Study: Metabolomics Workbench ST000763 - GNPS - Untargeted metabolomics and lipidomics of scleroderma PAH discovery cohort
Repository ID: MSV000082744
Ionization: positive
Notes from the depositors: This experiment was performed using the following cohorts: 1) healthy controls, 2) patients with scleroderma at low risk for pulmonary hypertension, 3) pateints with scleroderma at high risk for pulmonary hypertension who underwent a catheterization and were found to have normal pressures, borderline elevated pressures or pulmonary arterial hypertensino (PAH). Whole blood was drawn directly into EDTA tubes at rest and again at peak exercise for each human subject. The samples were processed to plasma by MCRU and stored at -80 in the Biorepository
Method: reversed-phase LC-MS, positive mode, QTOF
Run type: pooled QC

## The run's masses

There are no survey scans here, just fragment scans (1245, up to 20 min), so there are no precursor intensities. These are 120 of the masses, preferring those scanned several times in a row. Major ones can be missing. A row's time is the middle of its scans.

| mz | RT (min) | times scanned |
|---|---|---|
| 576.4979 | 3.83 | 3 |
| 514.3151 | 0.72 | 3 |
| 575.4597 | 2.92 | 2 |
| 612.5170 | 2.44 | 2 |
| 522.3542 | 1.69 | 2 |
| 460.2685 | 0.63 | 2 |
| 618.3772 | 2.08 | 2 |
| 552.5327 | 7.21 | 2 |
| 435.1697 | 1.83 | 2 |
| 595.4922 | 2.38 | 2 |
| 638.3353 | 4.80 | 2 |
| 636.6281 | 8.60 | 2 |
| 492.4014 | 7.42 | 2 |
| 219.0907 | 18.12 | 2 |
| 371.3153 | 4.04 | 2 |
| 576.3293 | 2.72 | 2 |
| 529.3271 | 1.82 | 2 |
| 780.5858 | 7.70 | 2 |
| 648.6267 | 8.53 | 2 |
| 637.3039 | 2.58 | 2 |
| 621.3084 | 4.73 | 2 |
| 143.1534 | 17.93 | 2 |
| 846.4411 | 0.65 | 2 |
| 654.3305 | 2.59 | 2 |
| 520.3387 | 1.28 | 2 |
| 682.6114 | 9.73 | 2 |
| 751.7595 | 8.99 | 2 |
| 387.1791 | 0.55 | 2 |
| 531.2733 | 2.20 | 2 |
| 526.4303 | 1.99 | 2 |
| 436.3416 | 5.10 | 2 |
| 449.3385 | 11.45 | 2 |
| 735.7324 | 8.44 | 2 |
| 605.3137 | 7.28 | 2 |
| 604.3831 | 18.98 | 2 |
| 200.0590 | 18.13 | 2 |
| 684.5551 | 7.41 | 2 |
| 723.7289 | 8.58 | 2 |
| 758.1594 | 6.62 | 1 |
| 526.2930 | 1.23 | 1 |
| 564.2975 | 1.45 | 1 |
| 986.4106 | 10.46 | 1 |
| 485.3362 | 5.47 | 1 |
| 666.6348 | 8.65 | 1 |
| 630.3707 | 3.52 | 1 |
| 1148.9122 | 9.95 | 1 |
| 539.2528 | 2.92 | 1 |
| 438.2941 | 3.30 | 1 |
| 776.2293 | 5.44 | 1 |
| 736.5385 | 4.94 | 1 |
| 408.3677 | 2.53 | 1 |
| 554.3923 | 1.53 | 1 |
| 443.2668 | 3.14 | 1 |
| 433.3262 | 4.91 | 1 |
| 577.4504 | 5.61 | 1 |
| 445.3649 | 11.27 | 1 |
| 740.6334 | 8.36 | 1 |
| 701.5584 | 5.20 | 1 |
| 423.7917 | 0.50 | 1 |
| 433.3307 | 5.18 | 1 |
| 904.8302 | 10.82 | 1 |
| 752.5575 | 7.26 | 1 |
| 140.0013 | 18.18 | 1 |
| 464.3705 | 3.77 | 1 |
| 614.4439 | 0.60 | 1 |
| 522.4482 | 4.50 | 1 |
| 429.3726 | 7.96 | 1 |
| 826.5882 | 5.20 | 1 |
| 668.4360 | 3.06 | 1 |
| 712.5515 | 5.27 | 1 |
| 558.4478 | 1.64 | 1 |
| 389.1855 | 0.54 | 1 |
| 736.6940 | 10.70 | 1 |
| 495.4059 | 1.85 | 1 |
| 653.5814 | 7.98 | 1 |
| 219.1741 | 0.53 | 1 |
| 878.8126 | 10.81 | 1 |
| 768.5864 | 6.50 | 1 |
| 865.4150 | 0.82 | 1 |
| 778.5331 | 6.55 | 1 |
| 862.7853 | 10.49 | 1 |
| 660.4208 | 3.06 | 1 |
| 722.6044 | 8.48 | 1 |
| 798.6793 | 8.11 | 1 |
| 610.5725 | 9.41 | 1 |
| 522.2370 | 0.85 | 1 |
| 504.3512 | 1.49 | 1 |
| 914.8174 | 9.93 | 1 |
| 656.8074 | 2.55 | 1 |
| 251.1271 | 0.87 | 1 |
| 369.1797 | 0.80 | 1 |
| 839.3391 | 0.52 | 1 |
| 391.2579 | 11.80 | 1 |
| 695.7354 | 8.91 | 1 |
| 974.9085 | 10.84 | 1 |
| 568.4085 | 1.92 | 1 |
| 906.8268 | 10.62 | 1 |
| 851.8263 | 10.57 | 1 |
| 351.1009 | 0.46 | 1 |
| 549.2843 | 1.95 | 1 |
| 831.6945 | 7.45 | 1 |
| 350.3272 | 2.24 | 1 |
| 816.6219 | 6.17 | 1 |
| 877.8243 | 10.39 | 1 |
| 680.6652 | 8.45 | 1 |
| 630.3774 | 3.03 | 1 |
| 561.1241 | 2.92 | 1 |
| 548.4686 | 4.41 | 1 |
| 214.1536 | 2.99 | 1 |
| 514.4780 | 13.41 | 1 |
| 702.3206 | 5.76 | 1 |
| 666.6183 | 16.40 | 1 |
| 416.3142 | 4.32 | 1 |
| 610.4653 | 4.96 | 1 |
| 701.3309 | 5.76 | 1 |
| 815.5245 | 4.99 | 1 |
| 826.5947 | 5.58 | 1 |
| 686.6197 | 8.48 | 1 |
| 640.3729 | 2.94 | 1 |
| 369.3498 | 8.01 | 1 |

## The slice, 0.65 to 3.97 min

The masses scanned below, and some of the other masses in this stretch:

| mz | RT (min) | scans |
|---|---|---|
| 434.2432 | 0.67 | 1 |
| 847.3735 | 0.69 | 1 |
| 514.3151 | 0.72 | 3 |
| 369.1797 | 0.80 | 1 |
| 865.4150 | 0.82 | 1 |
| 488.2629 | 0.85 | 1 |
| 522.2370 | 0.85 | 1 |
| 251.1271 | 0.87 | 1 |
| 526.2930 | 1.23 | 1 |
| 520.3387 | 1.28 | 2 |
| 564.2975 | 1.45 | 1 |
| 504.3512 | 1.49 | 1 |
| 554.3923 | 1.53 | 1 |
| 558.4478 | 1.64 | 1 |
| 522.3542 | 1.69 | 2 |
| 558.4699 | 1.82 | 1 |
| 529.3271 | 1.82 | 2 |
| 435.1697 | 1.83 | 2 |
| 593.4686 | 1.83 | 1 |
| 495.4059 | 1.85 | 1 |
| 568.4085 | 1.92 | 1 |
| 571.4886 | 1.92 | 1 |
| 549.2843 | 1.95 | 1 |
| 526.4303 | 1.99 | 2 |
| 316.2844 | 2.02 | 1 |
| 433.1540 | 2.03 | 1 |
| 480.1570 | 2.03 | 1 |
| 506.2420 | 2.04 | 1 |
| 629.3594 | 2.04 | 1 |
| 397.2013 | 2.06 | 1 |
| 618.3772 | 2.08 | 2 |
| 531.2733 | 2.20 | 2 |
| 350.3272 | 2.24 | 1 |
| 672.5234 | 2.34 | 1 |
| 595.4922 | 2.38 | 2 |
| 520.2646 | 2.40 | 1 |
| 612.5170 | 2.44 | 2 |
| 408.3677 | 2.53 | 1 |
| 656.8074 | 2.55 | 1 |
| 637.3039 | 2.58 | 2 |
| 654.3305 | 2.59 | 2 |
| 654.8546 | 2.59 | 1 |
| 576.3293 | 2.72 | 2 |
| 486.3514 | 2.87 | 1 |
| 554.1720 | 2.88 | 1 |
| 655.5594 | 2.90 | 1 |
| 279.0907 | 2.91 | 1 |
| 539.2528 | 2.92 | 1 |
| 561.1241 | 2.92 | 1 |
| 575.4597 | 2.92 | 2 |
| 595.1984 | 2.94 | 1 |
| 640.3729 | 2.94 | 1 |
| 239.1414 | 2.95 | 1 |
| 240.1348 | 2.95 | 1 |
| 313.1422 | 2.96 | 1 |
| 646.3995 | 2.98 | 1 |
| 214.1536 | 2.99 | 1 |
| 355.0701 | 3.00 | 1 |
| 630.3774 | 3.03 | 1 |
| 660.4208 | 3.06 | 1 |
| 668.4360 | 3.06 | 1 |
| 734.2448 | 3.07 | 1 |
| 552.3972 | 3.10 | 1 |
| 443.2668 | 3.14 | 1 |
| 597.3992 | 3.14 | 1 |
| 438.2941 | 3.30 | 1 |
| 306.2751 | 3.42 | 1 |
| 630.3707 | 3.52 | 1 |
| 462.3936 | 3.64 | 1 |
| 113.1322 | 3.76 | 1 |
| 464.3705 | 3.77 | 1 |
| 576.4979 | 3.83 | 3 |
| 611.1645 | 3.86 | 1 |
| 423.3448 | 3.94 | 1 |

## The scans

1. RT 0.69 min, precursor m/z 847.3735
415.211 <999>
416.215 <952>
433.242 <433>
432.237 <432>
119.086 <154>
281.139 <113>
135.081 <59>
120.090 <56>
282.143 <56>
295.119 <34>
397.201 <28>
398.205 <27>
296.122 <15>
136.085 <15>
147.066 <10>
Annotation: Small ions: 135.081 C9H11O+, 119.086 C9H11+. Formula: undetermined. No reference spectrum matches.

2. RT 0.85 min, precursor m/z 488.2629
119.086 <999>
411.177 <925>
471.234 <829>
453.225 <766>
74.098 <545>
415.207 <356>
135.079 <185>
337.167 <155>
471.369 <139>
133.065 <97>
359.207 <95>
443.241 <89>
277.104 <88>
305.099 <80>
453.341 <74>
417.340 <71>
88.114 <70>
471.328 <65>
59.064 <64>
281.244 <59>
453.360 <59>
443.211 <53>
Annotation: Mass differences fit H2O + NH3 to 453.225. Small ions: 119.086 C9H11+. Formula: undetermined. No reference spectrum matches.

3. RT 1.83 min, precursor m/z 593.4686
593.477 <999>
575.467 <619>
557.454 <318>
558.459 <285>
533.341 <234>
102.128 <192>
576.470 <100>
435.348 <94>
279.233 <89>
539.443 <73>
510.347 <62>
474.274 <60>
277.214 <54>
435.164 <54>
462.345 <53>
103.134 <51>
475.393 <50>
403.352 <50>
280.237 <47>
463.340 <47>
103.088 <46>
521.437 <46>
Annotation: Small ions: 103.088 C4H11N2O+, 102.128 C6H16N+. Formula: undetermined. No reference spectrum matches.

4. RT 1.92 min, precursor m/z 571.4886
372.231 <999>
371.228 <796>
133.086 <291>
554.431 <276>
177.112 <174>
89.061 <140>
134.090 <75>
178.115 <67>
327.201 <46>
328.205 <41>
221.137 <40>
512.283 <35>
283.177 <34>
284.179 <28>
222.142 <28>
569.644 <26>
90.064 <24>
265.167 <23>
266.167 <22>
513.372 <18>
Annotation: Ion formula probably C32H68NaO6+. This ion alone may not settle the call.

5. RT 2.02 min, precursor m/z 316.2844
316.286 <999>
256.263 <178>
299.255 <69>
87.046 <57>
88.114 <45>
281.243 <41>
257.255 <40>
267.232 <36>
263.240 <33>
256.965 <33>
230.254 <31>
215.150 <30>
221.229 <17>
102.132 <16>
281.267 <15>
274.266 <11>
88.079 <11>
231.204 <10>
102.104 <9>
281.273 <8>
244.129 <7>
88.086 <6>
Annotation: Ion formula C18H38NO3+; adduct and structure open. This scan alone may not settle the call.

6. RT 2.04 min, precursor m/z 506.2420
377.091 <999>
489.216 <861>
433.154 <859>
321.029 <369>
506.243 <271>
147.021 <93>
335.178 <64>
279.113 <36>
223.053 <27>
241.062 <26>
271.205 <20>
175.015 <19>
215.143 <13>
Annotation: C23H42NO7P2+; most likely C23H38O7P2 as [M+NH4]+. No structure assigned. (p = 0.81).
Candidates for C23H38O7P2 [M+NH4]+, with the chance of each: CC(C)(C)c1cc(C(C)(C)C)c(OP2OCC3(CO2)COP(=O)(O)OC3)c(C(C)(C)C)c1 (in silico) 0.18; none of these 0.82
Peaks: 147.021 C5H8O3P+; 321.029 C11H15O7P2+; 335.178 C19H28O3P+; 377.091 C15H23O7P2+; 433.154 C19H31O7P2+; 489.216 C23H39O7P2+; 506.243 C23H42NO7P2+ (precursor)

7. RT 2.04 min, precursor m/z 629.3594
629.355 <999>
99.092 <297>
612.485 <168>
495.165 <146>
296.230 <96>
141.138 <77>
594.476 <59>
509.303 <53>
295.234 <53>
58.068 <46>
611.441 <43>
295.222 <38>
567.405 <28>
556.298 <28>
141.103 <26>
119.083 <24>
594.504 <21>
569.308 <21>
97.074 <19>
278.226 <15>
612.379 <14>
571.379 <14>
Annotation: Small ions: 141.138 C8H17N2+, 141.103 C7H13N2O+, 99.092 C5H11N2+. Formula: undetermined. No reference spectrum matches.

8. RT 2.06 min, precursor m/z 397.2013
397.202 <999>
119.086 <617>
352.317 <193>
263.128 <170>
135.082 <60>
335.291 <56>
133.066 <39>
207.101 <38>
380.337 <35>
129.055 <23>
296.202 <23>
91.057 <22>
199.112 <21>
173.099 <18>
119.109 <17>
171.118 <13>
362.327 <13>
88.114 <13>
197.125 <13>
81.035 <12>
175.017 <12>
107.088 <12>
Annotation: Ion formula C24H29O5+; adduct and structure open. This scan alone may not settle the call. (p = 0.94).
Candidates for C24H30O6 [M+H-H2O]+, with the chance of each: Dimethyldibenzylidene sorbitol, Cc1ccc(C2OC3COC(c4ccc(C)c(C)c4)OC3C(C(O)CO)O2)cc1C 0.17; Cc1ccc(C)c(C2OC3COC(c4cc(C)ccc4C)OC3C(C(O)CO)O2)c1 0.06; none of these 0.77
Peaks: 119.086 C9H11+; 207.101 C12H15O3+; 263.128 C15H19O4+; 397.202 C24H29O5+ (precursor)

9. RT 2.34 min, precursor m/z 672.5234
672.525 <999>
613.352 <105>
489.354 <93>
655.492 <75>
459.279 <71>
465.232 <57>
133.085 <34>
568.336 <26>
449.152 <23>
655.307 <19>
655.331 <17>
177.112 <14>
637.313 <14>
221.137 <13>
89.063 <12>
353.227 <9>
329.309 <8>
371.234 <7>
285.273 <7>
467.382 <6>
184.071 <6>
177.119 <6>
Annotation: Ion formula probably C34H74NO11+. This scan alone may not settle the call.

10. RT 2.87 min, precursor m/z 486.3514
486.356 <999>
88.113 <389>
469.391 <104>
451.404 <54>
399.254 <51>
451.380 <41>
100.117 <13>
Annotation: Ion formula probably C28H49NNaO4+. This ion alone may not settle the call.

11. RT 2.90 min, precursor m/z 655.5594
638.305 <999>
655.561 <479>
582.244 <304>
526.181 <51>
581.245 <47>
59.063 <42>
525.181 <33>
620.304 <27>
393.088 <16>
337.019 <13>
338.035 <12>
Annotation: Ion formula C38H75N2O6+; adduct and structure open. This ion alone may not settle the call. Much of the strong signal is not assigned to this ion.

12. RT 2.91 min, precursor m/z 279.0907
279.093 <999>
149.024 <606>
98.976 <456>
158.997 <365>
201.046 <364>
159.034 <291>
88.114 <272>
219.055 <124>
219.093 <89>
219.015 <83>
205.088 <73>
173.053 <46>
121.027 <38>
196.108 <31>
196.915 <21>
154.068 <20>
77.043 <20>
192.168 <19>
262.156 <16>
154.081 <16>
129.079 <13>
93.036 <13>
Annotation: Reads as metal adduct ion. (p = 0.56)

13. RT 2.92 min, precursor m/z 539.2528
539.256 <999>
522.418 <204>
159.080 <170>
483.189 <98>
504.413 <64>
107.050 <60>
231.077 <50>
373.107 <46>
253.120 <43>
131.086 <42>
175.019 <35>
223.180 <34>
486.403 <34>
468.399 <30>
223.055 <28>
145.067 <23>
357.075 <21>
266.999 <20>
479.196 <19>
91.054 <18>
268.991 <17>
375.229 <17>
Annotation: Small ions: 131.086 C10H11+, 107.050 C7H7O+, 91.054 C7H7+. Formula: undetermined. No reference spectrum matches.

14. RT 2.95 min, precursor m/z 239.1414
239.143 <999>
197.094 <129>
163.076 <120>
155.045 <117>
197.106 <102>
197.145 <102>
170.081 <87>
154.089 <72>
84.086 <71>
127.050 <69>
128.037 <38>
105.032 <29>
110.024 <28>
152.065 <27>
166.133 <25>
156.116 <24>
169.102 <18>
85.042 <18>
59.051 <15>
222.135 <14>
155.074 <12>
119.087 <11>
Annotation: Small ions: 169.102 C13H13+, 119.087 C9H11+. Formula: undetermined. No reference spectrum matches.

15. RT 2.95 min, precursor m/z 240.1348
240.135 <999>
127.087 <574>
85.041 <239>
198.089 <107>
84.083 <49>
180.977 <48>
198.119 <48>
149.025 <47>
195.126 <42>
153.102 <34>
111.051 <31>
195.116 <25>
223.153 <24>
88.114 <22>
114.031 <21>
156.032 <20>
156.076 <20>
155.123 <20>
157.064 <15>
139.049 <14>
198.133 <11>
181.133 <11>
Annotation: Mass differences fit C3H6 to 198.089. Small ions: 127.087 C6H11N2O+. Formula: undetermined. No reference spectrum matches.

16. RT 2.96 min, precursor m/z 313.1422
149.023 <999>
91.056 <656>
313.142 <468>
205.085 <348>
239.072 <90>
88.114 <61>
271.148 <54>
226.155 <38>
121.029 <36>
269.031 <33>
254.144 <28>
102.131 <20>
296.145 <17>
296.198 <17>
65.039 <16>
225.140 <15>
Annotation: [M+H]+ of C19H20O4; probably Benzyl butyl phthalate, CCCCOC(=O)c1ccccc1C(=O)OCc1ccccc1 or a near isomer. This scan alone may not settle the call. (p = 0.80).
Peaks: 149.023 C8H5O3+; 205.085 C12H13O3+; 313.142 C19H21O4+ (precursor)

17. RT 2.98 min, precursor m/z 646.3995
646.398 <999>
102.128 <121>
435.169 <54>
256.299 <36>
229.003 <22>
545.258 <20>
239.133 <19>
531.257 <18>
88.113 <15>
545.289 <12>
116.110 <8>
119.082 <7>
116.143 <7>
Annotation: Small ions: 116.143 C7H18N+, 102.128 C6H16N+, 88.113 C5H14N+. Formula: undetermined. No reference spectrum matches.

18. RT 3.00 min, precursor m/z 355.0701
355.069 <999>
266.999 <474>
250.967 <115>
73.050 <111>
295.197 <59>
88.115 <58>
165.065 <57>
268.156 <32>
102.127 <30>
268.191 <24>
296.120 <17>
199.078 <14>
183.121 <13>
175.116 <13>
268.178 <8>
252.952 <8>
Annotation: Reads as siloxane background ion. (p = 0.95)

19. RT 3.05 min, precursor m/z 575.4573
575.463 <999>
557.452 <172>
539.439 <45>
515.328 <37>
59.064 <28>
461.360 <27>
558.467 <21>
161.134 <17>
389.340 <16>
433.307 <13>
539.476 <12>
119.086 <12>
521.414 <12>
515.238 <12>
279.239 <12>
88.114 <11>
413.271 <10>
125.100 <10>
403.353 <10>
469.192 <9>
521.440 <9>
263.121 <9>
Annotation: Mass differences fit 2 H2O to 539.439. Small ions: 119.086 C9H11+. Formula: undetermined. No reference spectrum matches.

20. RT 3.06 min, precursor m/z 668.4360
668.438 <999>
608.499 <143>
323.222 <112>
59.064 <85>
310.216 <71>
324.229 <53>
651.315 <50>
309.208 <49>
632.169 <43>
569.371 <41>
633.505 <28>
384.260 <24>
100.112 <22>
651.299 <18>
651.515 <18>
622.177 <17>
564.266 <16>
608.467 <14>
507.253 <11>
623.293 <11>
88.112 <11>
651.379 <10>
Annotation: Small ions: 100.112 C6H14N+, 88.112 C5H14N+. Formula: undetermined. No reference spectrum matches.

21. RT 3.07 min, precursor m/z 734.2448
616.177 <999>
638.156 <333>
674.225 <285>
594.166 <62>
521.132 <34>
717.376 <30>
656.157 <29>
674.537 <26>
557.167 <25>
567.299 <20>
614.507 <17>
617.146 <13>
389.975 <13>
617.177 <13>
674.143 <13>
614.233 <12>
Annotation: Mass differences fit C2H4O2 to 674.225. Tentative formulas, best first: C35H44NO14S+ 0.21. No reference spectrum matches.

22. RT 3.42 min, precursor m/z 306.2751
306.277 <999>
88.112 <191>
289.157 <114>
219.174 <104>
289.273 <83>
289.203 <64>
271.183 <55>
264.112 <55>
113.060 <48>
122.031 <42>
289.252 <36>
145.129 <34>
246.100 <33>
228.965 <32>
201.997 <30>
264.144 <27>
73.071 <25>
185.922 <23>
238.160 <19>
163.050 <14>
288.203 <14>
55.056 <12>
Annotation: Ion formula probably C18H37NNaO+. This ion alone may not settle the call.

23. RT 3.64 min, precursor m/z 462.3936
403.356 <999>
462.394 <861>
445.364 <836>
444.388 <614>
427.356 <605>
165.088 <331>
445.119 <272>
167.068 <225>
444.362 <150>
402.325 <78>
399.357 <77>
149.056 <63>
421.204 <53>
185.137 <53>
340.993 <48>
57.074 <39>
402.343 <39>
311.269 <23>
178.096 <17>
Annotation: Ion formula probably C29H52NO3+. This ion alone may not settle the call.

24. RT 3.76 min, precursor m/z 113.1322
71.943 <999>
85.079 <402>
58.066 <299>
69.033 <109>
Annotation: Ion formula probably C8H17+.

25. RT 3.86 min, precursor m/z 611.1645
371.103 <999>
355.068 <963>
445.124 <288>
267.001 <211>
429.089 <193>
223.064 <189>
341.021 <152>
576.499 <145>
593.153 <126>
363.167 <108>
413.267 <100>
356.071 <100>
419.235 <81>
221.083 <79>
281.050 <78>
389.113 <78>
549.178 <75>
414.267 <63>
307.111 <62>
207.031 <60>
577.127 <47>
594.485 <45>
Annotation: Reads as siloxane background ion. (p = 0.95)

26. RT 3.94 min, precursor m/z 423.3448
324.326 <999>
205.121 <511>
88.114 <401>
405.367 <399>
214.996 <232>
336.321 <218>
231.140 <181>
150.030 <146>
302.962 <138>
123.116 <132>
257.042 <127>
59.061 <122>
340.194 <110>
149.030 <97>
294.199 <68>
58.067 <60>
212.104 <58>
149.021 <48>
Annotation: Small ions: 150.030 C6H4N3O2+, 59.061 C2H7N2+. Formula: undetermined. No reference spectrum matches.

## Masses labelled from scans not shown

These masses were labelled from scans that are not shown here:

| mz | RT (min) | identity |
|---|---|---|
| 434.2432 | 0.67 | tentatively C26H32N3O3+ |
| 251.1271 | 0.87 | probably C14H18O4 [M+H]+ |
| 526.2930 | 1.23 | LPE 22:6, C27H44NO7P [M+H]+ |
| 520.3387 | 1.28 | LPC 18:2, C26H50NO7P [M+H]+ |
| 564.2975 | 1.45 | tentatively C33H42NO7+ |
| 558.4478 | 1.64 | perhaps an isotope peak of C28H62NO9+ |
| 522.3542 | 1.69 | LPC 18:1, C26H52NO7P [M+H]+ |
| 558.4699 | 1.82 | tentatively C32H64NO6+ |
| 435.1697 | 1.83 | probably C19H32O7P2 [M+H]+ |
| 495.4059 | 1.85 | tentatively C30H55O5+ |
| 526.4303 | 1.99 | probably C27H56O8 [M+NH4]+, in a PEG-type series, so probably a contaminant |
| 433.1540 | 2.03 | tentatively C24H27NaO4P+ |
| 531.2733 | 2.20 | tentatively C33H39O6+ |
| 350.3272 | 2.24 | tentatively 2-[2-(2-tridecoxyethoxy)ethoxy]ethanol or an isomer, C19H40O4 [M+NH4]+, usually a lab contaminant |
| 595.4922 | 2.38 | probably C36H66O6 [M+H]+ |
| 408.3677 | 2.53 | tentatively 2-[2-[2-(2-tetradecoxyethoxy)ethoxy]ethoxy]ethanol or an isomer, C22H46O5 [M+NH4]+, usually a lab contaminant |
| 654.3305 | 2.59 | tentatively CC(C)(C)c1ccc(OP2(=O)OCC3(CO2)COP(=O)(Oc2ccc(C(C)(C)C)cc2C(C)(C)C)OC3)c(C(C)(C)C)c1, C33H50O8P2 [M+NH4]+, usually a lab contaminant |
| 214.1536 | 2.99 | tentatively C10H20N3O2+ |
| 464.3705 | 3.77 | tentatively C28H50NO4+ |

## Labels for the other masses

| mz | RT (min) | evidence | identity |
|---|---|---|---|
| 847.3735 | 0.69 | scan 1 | no label |
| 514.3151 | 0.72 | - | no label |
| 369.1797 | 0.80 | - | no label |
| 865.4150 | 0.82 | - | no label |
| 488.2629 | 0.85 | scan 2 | no label |
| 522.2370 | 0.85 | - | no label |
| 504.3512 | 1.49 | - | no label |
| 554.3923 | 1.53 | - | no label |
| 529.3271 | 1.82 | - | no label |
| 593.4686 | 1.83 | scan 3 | no label |
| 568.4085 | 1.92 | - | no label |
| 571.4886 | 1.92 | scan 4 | tentatively C32H68NaO6+ |
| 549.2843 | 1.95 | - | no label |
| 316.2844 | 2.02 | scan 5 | probably C18H38NO3+ |
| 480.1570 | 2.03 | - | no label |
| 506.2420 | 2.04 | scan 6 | probably C23H38O7P2 [M+NH4]+ |
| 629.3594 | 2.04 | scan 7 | no label |
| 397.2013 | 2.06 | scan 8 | probably C24H29O5+ |
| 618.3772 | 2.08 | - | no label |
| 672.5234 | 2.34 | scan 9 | tentatively C34H74NO11+ |
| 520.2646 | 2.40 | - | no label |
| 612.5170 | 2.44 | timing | probably [M+NH4]+ of the molecule that gives 595.4922 (C36H66O6) |
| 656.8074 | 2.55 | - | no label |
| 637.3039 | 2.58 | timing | probably [M+H]+ of the molecule that gives 654.3305 (C33H50O8P2), usually a lab contaminant |
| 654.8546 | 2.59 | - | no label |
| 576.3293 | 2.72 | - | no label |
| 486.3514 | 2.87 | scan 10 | tentatively C28H49NNaO4+ |
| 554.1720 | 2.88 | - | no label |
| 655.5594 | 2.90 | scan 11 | probably C38H75N2O6+ (the spectrum may be mixed) |
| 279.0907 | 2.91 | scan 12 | probably a metal adduct ion |
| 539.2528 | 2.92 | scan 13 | no label |
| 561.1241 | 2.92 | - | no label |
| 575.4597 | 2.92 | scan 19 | no label |
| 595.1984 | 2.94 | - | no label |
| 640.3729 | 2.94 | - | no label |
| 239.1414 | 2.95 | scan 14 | no label |
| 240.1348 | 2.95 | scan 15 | no label |
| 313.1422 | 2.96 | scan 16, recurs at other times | likely Benzyl butyl phthalate or an isomer, C19H20O4 [M+H]+, usually a lab contaminant (perhaps background, or a peak's tail) |
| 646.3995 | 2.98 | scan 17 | no label |
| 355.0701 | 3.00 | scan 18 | probably a siloxane background ion |
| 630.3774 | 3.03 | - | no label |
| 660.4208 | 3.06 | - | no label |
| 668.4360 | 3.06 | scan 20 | no label |
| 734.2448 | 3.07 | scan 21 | no label |
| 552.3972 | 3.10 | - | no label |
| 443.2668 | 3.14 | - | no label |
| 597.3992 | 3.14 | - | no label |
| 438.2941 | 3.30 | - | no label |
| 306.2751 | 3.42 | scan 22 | tentatively C18H37NNaO+ |
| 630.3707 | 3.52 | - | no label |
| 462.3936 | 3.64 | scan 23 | tentatively C29H52NO3+ |
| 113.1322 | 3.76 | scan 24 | tentatively C8H17+ |
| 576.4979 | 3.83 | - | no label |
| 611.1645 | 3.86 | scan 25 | probably a siloxane background ion |
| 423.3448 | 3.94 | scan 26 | no label |

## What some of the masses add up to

- At 2.38 min, 2 masses probably come from one molecule, C36H66O6: 595.4922 [M+H]+ and 612.5170 [M+NH4]+.
- At 2.59 min, 2 masses probably come from one molecule, tentatively CC(C)(C)c1ccc(OP2(=O)OCC3(CO2)COP(=O)(Oc2ccc(C(C)(C)C)cc2C(C)(C)C)OC3)c(C(C)(C)C)c1 (C33H50O8P2), usually a lab contaminant: 654.3305 [M+NH4]+ and 637.3039 [M+H]+.